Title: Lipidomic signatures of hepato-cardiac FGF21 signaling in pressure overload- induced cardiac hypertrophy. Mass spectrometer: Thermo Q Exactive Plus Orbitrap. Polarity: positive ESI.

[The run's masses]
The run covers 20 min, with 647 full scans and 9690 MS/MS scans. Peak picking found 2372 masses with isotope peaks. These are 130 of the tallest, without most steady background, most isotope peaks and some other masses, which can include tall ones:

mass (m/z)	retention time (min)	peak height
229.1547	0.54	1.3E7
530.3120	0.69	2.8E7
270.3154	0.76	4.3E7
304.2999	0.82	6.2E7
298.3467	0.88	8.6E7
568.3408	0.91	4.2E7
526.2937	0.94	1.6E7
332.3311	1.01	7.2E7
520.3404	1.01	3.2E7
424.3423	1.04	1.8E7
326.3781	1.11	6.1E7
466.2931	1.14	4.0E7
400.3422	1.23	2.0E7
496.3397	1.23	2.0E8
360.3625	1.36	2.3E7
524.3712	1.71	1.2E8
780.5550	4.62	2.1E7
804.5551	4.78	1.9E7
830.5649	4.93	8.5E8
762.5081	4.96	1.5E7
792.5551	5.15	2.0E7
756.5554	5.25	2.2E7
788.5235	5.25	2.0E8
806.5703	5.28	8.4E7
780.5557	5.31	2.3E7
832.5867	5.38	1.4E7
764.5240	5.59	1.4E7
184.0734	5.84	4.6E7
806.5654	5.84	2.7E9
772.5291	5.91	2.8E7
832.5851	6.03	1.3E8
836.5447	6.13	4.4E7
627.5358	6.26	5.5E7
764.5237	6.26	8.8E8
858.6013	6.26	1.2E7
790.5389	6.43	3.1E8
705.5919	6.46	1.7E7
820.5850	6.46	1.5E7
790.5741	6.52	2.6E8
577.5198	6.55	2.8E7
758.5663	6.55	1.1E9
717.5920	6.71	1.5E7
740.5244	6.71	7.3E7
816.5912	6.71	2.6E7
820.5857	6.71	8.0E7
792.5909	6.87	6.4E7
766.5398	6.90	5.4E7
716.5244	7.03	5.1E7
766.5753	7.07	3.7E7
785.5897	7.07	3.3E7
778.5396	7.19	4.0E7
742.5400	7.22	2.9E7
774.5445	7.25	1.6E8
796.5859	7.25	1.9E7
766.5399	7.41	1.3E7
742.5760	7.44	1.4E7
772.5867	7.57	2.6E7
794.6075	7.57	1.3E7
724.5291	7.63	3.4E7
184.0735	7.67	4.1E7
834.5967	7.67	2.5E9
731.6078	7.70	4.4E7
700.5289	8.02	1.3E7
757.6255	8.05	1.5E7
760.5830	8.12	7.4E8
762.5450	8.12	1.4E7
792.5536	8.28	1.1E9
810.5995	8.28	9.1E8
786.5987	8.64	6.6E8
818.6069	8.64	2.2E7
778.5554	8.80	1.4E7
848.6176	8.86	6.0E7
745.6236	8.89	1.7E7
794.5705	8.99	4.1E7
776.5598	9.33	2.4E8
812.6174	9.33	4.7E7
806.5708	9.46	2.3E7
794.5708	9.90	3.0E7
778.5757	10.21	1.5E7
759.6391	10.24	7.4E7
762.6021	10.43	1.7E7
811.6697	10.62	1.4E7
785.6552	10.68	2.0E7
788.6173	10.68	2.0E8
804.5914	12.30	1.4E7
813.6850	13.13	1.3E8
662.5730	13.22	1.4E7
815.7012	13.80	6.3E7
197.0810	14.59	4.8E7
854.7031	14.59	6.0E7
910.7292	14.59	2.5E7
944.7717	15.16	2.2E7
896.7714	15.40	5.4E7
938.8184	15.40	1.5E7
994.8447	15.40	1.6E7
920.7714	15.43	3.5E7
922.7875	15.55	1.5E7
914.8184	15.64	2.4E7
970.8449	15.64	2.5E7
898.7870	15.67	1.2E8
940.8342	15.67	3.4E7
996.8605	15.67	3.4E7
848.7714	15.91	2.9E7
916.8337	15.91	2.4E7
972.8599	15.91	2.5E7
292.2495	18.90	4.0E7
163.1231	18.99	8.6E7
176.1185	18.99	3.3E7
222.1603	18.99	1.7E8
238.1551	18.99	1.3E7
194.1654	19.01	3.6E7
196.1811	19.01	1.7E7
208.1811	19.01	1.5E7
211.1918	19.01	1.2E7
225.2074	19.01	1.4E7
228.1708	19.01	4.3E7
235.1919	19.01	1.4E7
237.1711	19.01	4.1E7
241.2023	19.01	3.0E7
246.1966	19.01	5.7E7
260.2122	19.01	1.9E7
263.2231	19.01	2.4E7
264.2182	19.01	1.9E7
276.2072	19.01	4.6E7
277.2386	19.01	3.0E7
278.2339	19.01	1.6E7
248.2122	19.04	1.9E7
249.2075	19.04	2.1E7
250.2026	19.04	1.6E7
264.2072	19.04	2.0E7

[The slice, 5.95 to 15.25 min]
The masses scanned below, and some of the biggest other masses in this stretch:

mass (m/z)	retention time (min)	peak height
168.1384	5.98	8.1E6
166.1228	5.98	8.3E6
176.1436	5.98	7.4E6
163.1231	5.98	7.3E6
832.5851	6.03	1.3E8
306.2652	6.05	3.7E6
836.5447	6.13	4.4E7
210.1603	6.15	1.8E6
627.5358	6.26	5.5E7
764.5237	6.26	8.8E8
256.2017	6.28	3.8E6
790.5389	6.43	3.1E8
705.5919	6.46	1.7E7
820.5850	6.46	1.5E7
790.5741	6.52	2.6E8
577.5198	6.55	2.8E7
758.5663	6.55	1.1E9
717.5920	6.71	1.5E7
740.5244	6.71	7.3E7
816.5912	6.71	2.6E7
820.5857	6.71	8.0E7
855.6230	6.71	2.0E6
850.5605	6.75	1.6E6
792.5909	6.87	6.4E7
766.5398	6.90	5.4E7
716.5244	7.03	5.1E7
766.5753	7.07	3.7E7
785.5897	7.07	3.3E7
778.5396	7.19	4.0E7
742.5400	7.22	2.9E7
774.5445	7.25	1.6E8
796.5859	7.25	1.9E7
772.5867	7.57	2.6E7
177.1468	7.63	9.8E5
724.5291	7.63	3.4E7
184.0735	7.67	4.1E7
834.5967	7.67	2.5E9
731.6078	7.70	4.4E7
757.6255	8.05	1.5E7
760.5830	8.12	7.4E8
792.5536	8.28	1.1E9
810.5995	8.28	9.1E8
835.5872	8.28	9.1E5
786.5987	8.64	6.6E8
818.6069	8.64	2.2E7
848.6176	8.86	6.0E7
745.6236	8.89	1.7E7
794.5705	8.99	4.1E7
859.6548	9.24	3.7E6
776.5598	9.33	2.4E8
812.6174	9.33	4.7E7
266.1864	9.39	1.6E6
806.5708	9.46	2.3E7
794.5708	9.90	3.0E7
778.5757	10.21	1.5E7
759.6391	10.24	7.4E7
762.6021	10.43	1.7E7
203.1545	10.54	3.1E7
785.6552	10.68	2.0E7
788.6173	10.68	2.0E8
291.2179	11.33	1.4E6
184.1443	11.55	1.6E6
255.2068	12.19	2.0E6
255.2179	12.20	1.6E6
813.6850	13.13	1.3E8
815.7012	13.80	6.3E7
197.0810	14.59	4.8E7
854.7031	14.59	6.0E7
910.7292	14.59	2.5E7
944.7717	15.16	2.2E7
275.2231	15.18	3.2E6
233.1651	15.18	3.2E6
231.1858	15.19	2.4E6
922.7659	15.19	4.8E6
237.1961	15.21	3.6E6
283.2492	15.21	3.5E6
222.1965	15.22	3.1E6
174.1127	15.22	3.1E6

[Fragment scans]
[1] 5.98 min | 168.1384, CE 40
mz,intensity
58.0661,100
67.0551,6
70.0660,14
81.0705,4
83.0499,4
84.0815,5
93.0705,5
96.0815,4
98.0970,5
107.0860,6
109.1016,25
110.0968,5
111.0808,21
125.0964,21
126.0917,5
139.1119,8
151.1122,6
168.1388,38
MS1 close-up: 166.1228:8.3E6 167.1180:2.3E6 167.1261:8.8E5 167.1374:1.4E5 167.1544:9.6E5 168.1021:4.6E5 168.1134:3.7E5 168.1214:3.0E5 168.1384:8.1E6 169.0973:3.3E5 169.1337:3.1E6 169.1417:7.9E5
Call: Ion formula C10H18NO+; adduct and structure open. Estimated probability 0.99.
Fragment ions:
- 168.1388 precursor
- 151.1122 C10H15O+ loss of NH3
- 139.1119 C9H15O+ loss of CH3N
- 126.0917 C7H12NO+ loss of C3H6
- 125.0964 C8H13O+ loss of C2H5N
- 111.0808 C7H11O+ loss of C3H7N
- 110.0968 C7H12N+ loss of C3H6O
- 109.1016 C8H13+ loss of C2H5NO
- 107.0860 C8H11+ loss of C2H7NO
- 98.0970 C6H12N+ loss of C4H6O
- 93.0705 C7H9+ loss of C3H9NO
- 84.0815 C5H10N+ loss of C5H8O
- 81.0705 C6H9+ loss of C4H9NO
- 70.0660 C4H8N+ loss of C6H10O
- 67.0551 C5H7+
- 58.0661 C3H8N+

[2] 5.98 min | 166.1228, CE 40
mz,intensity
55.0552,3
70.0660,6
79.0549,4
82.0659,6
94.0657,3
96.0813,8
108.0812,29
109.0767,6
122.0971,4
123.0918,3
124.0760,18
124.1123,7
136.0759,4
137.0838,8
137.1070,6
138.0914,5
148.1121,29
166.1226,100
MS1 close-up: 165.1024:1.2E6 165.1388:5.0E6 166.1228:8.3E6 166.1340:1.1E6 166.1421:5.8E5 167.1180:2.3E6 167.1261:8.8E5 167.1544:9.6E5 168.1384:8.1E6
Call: Ion formula C10H16NO+; adduct and structure open. Estimated probability 1.00.
Fragment ions:
- 166.1226 precursor
- 148.1121 C10H14N+ loss of H2O
- 138.0914 C8H12NO+ loss of C2H4
- 137.0838 C8H11NO+•
- 136.0759 C8H10NO+ loss of C2H6
- 124.1123 C8H14N+ loss of C2H2O
- 124.0760 C7H10NO+ loss of C3H6
- 108.0812 C7H10N+ loss of C3H6O
- 96.0813 C6H10N+ loss of C4H6O
- 94.0657 C6H8N+ loss of C4H8O
- 82.0659 C5H8N+ loss of C5H8O
- 79.0549 C6H7+ loss of C4H9NO
- 70.0660 C4H8N+ loss of C6H8O
- 55.0552 C4H7+

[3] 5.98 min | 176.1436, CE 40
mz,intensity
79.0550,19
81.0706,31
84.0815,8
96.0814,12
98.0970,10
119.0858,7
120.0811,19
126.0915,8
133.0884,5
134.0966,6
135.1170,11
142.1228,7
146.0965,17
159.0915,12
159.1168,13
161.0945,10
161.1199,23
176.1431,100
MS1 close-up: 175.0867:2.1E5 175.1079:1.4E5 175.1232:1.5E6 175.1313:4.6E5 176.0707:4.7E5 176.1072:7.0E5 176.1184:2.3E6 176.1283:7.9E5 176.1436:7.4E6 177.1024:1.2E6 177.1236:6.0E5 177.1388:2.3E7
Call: Ion formula C12H18N+; adduct and structure open. Estimated probability 0.95.
Fragment ions:
- 176.1431 precursor
- 161.1199 C11H15N+•
- 159.1168 C12H15+ loss of NH3
- 146.0965 C10H12N+ loss of C2H6
- 135.1170 C10H15+ loss of C2H3N
- 119.0858 C9H11+ loss of C3H7N
- 98.0970 C6H12N+ loss of C6H6
- 96.0814 C6H10N+ loss of C6H8
- 84.0815 C5H10N+ loss of C7H8
- 81.0706 C6H9+ loss of C6H9N
- 79.0550 C6H7+ loss of C6H11N

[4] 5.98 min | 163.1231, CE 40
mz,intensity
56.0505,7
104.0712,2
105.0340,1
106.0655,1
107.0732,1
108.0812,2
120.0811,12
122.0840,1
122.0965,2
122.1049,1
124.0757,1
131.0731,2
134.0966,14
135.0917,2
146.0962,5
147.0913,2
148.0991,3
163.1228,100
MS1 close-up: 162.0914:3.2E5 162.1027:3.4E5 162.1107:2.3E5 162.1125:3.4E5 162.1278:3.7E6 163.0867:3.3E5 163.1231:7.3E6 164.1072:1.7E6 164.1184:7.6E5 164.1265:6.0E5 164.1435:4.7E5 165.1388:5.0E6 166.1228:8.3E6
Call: Ion formula C10H15N2+; adduct and structure open. Estimated probability 1.00.
Fragment ions:
- 163.1228 precursor
- 131.0731 C9H9N+•
- 108.0812 C7H10N+ loss of C3H5N
- 106.0655 C7H8N+ loss of C3H7N
- 56.0505 C3H6N+

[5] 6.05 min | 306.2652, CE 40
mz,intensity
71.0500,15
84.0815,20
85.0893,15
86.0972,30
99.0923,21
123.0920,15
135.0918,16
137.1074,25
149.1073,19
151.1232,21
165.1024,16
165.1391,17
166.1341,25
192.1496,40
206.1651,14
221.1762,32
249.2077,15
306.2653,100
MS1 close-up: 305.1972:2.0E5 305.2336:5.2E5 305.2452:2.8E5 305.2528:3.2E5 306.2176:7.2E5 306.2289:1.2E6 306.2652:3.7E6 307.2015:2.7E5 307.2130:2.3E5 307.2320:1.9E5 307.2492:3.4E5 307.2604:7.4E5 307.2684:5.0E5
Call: Low-mass fragments fit 166.1341 C9H16N3+, 165.1391 C10H17N2+, 151.1232 C9H15N2+, 137.1074 C8H13N2+, 123.0920 C7H11N2+, 99.0923 C5H11N2+, 86.0972 C5H12N+, 84.0815 C5H10N+, 71.0500 C4H7O+. Often a marker: 86.0972 (leucine or isoleucine immonium), 84.0815 (lysine or pipecolate immonium); isomers are possible.

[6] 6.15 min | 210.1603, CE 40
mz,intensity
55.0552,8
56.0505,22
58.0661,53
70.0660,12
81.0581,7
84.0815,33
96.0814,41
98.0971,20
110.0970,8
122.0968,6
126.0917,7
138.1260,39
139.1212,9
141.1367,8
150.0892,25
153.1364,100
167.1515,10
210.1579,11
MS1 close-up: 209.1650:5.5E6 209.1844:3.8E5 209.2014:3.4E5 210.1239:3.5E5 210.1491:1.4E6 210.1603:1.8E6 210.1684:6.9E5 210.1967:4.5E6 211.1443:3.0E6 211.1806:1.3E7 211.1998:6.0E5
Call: Ion formula C11H20N3O+; adduct and structure open. This ion alone may not settle the call. Estimated probability 0.96. The spectrum may be mixed.
Fragment ions:
- 126.0917 C7H12NO+ loss of C4H8N2
- 110.0970 C7H12N+
- 98.0971 C6H12N+
- 96.0814 C6H10N+
- 84.0815 C5H10N+
- 70.0660 C4H8N+
- 58.0661 C3H8N+
- 56.0505 C3H6N+
- 55.0552 C4H7+

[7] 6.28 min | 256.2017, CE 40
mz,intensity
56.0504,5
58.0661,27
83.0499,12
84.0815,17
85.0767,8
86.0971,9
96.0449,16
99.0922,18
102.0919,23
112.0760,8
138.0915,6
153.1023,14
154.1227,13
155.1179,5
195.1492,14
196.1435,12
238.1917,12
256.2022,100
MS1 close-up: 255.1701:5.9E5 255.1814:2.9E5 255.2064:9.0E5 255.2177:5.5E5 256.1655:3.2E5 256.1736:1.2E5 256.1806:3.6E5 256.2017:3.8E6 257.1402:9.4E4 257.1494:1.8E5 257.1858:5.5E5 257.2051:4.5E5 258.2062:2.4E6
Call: Losses from the precursor: H2O to 238.1917. Candidate ion formulas, none certain: C13H26N3O2+, score 0.85. If right, neutral C13H25N3O2, [M+H]+. Assuming C13H26N3O2+: fragments: 238.1917 C13H24N3O+, 155.1179 C8H15N2O+, 154.1227 C9H16NO+, 153.1023 C8H13N2O+, 138.0915 C8H12NO+, 112.0760 C6H10NO+, 102.0919 C5H12NO+, 99.0922 C5H11N2+, 96.0449 C5H6NO+, 86.0971 C5H12N+, 85.0767 C4H9N2+, 84.0815 C5H10N+, 83.0499 C5H7O+, 58.0661 C3H8N+, 56.0504 C3H6N+.

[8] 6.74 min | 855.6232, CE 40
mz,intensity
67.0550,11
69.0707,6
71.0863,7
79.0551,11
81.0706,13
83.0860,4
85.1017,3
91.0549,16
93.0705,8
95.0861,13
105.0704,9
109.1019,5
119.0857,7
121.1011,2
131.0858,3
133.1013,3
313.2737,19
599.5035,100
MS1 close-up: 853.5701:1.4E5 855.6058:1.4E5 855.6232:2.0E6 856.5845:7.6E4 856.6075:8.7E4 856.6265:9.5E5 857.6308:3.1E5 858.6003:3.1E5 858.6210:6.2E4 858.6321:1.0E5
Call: Low-mass fragments fit 119.0857 C9H11+, 105.0704 C8H9+, 95.0861 C7H11+, 93.0705 C7H9+, 91.0549 C7H7+, 81.0706 C6H9+, 79.0551 C6H7+, 71.0863 C5H11+, 69.0707 C5H9+, 67.0550 C5H7+. Often a marker: 91.0549 (benzyl or tropylium); isomers are possible.

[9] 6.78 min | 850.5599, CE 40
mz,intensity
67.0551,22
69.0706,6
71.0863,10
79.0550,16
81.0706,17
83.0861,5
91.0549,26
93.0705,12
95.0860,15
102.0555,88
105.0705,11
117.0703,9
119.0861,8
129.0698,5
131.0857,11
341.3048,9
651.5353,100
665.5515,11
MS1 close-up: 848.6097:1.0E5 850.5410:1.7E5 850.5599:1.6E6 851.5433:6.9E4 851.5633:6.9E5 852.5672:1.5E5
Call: Best ion formula, uncertain: C47H81NO10P+. Estimated probability 0.70.
Fragment ions:
- 131.0857 C10H11+
- 129.0698 C10H9+
- 119.0861 C9H11+
- 117.0703 C9H9+
- 105.0705 C8H9+
- 102.0555 C4H8NO2+
- 95.0860 C7H11+
- 93.0705 C7H9+
- 91.0549 C7H7+
- 83.0861 C6H11+
- 81.0706 C6H9+
- 79.0550 C6H7+
- 71.0863 C5H11+
- 69.0706 C5H9+
- 67.0551 C5H7+

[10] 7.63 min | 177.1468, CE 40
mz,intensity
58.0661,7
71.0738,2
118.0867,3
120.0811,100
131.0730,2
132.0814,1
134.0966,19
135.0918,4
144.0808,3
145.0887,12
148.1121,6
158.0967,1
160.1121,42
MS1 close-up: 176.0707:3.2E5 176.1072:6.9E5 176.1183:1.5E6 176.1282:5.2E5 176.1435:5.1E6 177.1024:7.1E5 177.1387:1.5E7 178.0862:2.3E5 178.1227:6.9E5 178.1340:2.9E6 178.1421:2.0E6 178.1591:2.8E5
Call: Best ion formula, uncertain: C12H18N+. The selected precursor is its M+1 isotope peak. Estimated probability 0.50. The spectrum may be mixed.

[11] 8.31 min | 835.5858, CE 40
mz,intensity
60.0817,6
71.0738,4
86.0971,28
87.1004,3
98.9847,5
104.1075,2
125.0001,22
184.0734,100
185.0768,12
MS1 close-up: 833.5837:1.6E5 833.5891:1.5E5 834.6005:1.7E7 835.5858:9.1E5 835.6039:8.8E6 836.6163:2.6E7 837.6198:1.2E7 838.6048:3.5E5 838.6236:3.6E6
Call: Low-mass fragments fit 86.0971 C5H12N+, 60.0817 C3H10N+. The spectrum may be mixed.

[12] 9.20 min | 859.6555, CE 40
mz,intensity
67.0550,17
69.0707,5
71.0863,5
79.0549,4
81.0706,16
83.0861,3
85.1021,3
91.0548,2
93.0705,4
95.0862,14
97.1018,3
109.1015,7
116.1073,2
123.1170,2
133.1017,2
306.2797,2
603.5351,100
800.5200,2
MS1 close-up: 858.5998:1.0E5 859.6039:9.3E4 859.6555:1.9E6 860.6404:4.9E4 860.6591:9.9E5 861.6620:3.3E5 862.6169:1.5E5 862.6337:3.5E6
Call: Low-mass fragments fit 109.1015 C8H13+, 95.0862 C7H11+, 81.0706 C6H9+, 71.0863 C5H11+, 69.0707 C5H9+, 67.0550 C5H7+.

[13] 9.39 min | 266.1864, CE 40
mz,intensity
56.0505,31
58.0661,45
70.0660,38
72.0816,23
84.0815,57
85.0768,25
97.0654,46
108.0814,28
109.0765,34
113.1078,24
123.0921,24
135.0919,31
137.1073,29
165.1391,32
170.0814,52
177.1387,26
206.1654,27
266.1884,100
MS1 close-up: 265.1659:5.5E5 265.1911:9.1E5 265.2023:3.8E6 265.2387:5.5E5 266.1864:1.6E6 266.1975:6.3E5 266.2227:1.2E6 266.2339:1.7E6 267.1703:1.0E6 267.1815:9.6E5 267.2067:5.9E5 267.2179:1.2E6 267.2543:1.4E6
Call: Losses from the precursor: C2H4O2 to 206.1654. Low-mass fragments fit 165.1391 C10H17N2+, 123.0921 C7H11N2+, 113.1078 C6H13N2+, 109.0765 C6H9N2+, 108.0814 C7H10N+, 97.0654 C6H9O+, 85.0768 C4H9N2+, 84.0815 C5H10N+, 72.0816 C4H10N+, 70.0660 C4H8N+, 58.0661 C3H8N+, 56.0505 C3H6N+. Often a marker: 84.0815 (lysine or pipecolate immonium), 70.0660 (proline immonium); isomers are possible. The spectrum may be mixed.

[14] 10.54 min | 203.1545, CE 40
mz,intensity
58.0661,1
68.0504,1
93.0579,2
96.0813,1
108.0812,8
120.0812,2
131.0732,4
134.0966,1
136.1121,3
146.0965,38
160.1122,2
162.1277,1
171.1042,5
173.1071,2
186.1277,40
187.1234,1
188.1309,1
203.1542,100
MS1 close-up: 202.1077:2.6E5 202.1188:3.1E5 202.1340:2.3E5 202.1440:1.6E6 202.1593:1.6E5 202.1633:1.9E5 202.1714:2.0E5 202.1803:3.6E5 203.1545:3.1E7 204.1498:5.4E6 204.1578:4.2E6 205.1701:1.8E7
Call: Ion formula C13H19N2+; adduct and structure open. Estimated probability 0.96.
Fragment ions:
- 203.1542 precursor
- 171.1042 C12H13N+•
- 146.0965 C10H12N+ loss of C3H7N
- 136.1121 C9H14N+ loss of C4H5N
- 131.0732 C9H9N+•
- 108.0812 C7H10N+ loss of C6H9N

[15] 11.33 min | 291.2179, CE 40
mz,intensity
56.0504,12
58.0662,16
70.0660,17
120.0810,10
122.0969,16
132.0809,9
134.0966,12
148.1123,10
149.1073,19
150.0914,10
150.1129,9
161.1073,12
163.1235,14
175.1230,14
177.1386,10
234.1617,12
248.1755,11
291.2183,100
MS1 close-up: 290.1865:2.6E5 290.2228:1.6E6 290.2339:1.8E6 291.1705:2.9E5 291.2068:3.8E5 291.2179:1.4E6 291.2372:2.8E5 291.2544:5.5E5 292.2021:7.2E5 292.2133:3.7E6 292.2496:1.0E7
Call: Low-mass fragments fit 163.1235 C10H15N2+, 148.1123 C10H14N+, 132.0809 C9H10N+, 70.0660 C4H8N+, 56.0504 C3H6N+. Often a marker: 70.0660 (proline immonium); isomers are possible. The spectrum may be mixed.

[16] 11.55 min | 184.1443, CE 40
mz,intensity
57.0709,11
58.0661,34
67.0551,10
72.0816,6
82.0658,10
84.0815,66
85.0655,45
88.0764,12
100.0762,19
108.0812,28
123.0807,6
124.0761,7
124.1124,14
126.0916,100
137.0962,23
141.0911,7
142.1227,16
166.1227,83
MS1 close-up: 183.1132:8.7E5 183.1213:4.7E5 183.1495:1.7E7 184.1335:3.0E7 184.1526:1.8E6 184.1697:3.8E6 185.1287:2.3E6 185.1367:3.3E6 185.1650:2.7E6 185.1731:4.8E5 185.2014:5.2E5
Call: Best ion formula, uncertain: C9H18N3O+. This ion alone may not settle the call. Estimated probability 0.90. The spectrum may be mixed.
Fragment ions:
- 142.1227 C8H16NO+ loss of CH2N2
- 126.0916 C7H12NO+ loss of C2H6N2
- 124.1124 C8H14N+ loss of CH4N2O
- 124.0761 C7H10NO+ loss of C2H8N2
- 123.0807 C8H11O+ loss of CH7N3
- 108.0812 C7H10N+ loss of C2H8N2O
- 100.0762 C5H10NO+ loss of C4H8N2
- 88.0764 C4H10NO+ loss of C5H8N2
- 85.0655 C5H9O+ loss of C4H9N3
- 84.0815 C5H10N+
- 82.0658 C5H8N+
- 72.0816 C4H10N+
- 67.0551 C5H7+
- 58.0661 C3H8N+
- 57.0709 C4H9+

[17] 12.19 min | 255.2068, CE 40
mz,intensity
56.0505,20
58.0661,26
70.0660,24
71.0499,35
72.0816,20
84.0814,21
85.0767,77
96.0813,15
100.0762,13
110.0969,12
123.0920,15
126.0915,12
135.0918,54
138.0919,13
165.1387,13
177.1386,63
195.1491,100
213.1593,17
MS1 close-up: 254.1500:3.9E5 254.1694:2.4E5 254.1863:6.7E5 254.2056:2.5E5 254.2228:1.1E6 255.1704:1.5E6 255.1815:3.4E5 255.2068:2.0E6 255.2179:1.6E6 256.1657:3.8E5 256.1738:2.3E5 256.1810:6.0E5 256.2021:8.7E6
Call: Low-mass fragments fit 138.0919 C8H12NO+, 123.0920 C7H11N2+, 110.0969 C7H12N+, 100.0762 C5H10NO+, 96.0813 C6H10N+, 85.0767 C4H9N2+, 84.0814 C5H10N+, 72.0816 C4H10N+, 71.0499 C4H7O+, 70.0660 C4H8N+, 58.0661 C3H8N+, 56.0505 C3H6N+. Often a marker: 84.0814 (lysine or pipecolate immonium), 70.0660 (proline immonium); isomers are possible. The spectrum may be mixed.

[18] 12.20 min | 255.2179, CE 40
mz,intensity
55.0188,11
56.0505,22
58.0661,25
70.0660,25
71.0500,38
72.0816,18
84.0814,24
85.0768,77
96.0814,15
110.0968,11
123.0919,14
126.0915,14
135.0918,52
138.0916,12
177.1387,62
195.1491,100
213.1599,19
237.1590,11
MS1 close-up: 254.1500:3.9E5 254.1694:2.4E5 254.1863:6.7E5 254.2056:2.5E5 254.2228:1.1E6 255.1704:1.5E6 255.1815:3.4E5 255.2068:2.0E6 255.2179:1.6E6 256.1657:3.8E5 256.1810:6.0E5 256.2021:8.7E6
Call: Low-mass fragments fit 123.0919 C7H11N2+, 110.0968 C7H12N+, 96.0814 C6H10N+, 85.0768 C4H9N2+, 84.0814 C5H10N+, 72.0816 C4H10N+, 70.0660 C4H8N+, 58.0661 C3H8N+, 56.0505 C3H6N+, 55.0188 C3H3O+. Often a marker: 84.0814 (lysine or pipecolate immonium), 70.0660 (proline immonium); isomers are possible. The spectrum may be mixed.

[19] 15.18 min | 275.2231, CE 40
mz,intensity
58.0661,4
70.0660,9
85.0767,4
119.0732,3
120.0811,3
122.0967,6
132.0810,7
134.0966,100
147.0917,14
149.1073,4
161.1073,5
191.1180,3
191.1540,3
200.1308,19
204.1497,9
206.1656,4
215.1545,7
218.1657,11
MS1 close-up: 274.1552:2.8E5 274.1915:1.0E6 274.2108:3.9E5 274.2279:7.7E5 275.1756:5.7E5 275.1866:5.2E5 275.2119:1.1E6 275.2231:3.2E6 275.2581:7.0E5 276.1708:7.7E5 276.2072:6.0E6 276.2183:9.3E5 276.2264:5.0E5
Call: Candidate ion formulas, none certain: C16H27N4+, score 0.70. If right, neutral C16H26N4, [M+H]+. Assuming C16H27N4+: assigned product ions: 218.1657 C13H20N3+, 215.1545 C14H19N2+, 204.1497 C12H18N3+, 161.1073 C10H13N2+, 147.0917 C9H11N2+, 132.0810 C9H10N+, 85.0767 C4H9N2+, 70.0660 C4H8N+. The spectrum may be mixed.

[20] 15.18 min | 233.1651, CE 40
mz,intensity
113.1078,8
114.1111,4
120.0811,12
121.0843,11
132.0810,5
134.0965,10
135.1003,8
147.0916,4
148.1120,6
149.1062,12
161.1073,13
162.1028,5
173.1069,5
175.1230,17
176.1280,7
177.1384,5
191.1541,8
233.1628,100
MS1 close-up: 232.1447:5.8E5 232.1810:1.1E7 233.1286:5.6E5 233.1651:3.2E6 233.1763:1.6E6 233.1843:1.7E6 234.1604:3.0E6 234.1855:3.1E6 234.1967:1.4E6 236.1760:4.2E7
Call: Losses from the precursor: C2H2O to 191.1541. Low-mass fragments fit 162.1028 C9H12N3+, 132.0810 C9H10N+, 113.1078 C6H13N2+. The spectrum may be mixed.

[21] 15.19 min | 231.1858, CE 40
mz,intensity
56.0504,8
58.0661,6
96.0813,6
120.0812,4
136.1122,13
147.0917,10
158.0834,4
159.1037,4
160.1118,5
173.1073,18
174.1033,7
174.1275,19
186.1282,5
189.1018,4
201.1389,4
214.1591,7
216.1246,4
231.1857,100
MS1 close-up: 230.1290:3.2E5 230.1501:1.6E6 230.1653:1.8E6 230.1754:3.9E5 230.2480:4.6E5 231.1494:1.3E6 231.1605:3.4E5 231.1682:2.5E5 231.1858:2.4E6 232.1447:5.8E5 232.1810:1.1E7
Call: Losses from the precursor: NH3 to 214.1591. Low-mass fragments fit 136.1122 C9H14N+, 96.0813 C6H10N+, 58.0661 C3H8N+, 56.0504 C3H6N+. The spectrum may be mixed.

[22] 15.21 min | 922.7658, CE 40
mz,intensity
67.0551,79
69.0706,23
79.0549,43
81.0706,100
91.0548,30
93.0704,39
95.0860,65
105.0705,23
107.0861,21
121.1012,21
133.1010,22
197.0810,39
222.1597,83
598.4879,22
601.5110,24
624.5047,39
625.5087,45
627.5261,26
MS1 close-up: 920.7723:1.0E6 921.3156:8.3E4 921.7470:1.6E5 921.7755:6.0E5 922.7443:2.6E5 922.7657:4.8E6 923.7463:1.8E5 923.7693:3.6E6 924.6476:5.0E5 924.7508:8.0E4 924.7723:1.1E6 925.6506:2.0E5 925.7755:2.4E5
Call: Low-mass fragments fit 121.1012 C9H13+, 107.0861 C8H11+, 105.0705 C8H9+, 95.0860 C7H11+, 93.0704 C7H9+, 91.0548 C7H7+, 81.0706 C6H9+, 79.0549 C6H7+, 69.0706 C5H9+, 67.0551 C5H7+. Often a marker: 91.0548 (benzyl or tropylium); isomers are possible.

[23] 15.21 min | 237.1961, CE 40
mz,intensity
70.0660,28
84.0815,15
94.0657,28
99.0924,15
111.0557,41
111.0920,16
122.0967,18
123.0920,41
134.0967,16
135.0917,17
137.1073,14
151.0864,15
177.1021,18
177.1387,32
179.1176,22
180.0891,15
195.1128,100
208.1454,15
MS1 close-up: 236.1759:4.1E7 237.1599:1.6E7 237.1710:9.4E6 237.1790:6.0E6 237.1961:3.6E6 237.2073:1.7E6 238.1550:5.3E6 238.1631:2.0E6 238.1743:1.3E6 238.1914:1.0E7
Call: Best ion formula, uncertain: C14H25N2O+. This ion alone may not settle the call. Estimated probability 0.81. The spectrum may be mixed.
Fragment ions:
- 177.1387 C11H17N2+ loss of C3H8O
- 137.1073 C8H13N2+
- 123.0920 C7H11N2+
- 111.0920 C6H11N2+
- 111.0557 C5H7N2O+
- 99.0924 C5H11N2+
- 94.0657 C6H8N+
- 84.0815 C5H10N+
- 70.0660 C4H8N+

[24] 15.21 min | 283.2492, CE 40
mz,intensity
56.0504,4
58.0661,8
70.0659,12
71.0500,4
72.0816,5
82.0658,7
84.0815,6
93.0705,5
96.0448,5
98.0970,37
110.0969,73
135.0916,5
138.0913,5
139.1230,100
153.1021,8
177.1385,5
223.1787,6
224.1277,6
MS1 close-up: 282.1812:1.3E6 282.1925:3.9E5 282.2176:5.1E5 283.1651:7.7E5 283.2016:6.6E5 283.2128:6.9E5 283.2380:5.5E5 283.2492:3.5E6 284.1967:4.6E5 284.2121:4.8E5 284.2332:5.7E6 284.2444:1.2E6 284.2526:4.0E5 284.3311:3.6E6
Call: Low-mass fragments fit 139.1230 C8H15N2+, 110.0969 C7H12N+, 98.0970 C6H12N+, 84.0815 C5H10N+, 82.0658 C5H8N+, 72.0816 C4H10N+, 70.0659 C4H8N+, 58.0661 C3H8N+. Candidate ion formulas, none certain: C15H31N4O+, score 0.28. The spectrum may be mixed.

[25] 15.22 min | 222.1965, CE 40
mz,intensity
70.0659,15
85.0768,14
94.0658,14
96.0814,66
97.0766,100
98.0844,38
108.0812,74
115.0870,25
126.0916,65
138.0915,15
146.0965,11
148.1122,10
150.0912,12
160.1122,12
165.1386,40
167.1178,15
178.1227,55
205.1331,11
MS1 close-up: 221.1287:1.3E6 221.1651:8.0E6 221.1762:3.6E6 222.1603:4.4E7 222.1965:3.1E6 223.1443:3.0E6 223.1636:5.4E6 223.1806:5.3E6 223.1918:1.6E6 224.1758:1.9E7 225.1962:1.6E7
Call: Best ion formula, uncertain: C13H24N3+. This spectrum alone may not be enough to confirm it. Estimated probability 0.76. The spectrum may be mixed.
Fragment ions:
- 165.1386 C10H17N2+ loss of C3H7N
- 148.1122 C10H14N+ loss of C3H10N2
- 108.0812 C7H10N+
- 97.0766 C5H9N2+
- 96.0814 C6H10N+
- 94.0658 C6H8N+
- 85.0768 C4H9N2+
- 70.0659 C4H8N+

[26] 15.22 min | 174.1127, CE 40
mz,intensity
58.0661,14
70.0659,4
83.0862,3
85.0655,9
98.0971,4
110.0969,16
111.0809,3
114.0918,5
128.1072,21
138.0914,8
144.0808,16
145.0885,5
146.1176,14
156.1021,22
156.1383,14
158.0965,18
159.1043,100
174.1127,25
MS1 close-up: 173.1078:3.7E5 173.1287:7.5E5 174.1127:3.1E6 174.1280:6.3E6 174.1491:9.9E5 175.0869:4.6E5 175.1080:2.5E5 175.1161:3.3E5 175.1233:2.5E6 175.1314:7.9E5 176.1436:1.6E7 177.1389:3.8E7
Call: C8H16NO3+; most likely C8H15NO3 as [M+H]+. No structure assigned. The spectrum may be mixed.

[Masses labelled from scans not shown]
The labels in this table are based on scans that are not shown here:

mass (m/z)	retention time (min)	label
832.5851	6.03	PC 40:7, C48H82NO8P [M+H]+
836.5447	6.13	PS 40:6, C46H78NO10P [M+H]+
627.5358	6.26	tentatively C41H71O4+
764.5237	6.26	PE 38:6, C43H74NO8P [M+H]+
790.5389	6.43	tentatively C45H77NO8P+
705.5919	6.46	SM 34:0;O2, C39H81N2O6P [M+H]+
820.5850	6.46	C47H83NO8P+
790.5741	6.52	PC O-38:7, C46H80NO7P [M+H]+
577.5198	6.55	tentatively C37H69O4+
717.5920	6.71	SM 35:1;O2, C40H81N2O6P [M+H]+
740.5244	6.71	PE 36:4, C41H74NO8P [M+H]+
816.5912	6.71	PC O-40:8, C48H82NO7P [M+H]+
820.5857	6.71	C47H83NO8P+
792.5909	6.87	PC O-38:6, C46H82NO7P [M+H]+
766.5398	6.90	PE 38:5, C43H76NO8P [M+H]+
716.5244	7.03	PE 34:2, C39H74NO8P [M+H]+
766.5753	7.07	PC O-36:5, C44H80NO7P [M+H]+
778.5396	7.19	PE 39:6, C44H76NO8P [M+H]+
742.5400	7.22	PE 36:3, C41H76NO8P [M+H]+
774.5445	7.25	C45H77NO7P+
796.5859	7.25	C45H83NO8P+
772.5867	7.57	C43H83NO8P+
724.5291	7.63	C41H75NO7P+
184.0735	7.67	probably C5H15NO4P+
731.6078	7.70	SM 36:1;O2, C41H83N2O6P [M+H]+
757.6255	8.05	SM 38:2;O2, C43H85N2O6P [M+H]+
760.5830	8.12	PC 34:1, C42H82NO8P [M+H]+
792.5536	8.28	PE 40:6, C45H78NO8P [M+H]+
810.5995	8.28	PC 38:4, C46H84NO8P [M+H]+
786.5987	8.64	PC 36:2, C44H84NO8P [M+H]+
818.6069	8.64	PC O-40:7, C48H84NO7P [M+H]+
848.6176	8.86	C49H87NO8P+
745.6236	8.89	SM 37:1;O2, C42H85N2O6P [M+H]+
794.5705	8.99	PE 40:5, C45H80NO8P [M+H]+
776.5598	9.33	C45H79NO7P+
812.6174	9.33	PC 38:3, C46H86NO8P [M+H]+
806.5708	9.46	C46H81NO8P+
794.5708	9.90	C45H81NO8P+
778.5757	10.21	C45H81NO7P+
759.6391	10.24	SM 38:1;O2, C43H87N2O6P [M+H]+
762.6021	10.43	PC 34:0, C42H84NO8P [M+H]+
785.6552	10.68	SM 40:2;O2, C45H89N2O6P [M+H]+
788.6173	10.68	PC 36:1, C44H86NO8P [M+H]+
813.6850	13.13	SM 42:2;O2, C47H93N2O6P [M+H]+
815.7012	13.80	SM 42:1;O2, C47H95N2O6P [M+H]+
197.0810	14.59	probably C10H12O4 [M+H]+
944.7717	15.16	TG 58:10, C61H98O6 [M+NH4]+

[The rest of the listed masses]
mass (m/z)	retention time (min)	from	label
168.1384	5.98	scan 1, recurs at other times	C10H18NO+ (perhaps background, or a peak's tail)
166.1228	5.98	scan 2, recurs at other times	C10H16NO+ (perhaps background, or a peak's tail)
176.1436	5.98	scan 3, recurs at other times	C12H18N+ (perhaps background, or a peak's tail)
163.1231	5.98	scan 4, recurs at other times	C10H15N2+ (perhaps background, or a peak's tail)
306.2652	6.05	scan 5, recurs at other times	unlabelled (perhaps background, or a peak's tail)
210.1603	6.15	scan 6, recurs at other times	probably C11H20N3O+ (the spectrum may be mixed) (perhaps background, or a peak's tail)
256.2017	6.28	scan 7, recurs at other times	unlabelled (perhaps background, or a peak's tail)
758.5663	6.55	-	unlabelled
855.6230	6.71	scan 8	unlabelled
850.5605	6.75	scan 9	tentatively C47H81NO10P+
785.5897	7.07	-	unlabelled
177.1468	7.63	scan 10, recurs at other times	perhaps an isotope peak of C12H18N+ (perhaps background, or a peak's tail)
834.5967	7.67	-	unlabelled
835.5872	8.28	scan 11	unlabelled
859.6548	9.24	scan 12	unlabelled
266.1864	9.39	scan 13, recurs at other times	unlabelled (perhaps background, or a peak's tail)
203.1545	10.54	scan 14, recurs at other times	C13H19N2+ (perhaps background, or a peak's tail)
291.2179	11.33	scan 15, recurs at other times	unlabelled (perhaps background, or a peak's tail)
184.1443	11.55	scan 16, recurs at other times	tentatively C9H18N3O+ (the spectrum may be mixed) (perhaps background, or a peak's tail)
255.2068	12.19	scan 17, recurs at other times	unlabelled (perhaps background, or a peak's tail)
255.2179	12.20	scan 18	unlabelled
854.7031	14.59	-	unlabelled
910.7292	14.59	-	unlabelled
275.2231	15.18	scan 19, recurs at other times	unlabelled (perhaps background, or a peak's tail)
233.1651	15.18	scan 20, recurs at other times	unlabelled (perhaps background, or a peak's tail)
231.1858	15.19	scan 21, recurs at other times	unlabelled (perhaps background, or a peak's tail)
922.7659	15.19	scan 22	unlabelled
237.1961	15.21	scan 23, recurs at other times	tentatively C14H25N2O+ (the spectrum may be mixed) (perhaps background, or a peak's tail)
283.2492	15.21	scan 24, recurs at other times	unlabelled (perhaps background, or a peak's tail)
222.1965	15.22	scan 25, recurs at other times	tentatively C13H24N3+ (the spectrum may be mixed) (perhaps background, or a peak's tail)
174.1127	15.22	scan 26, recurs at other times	probably C8H15NO3 [M+H]+ (the spectrum may be mixed) (perhaps background, or a peak's tail)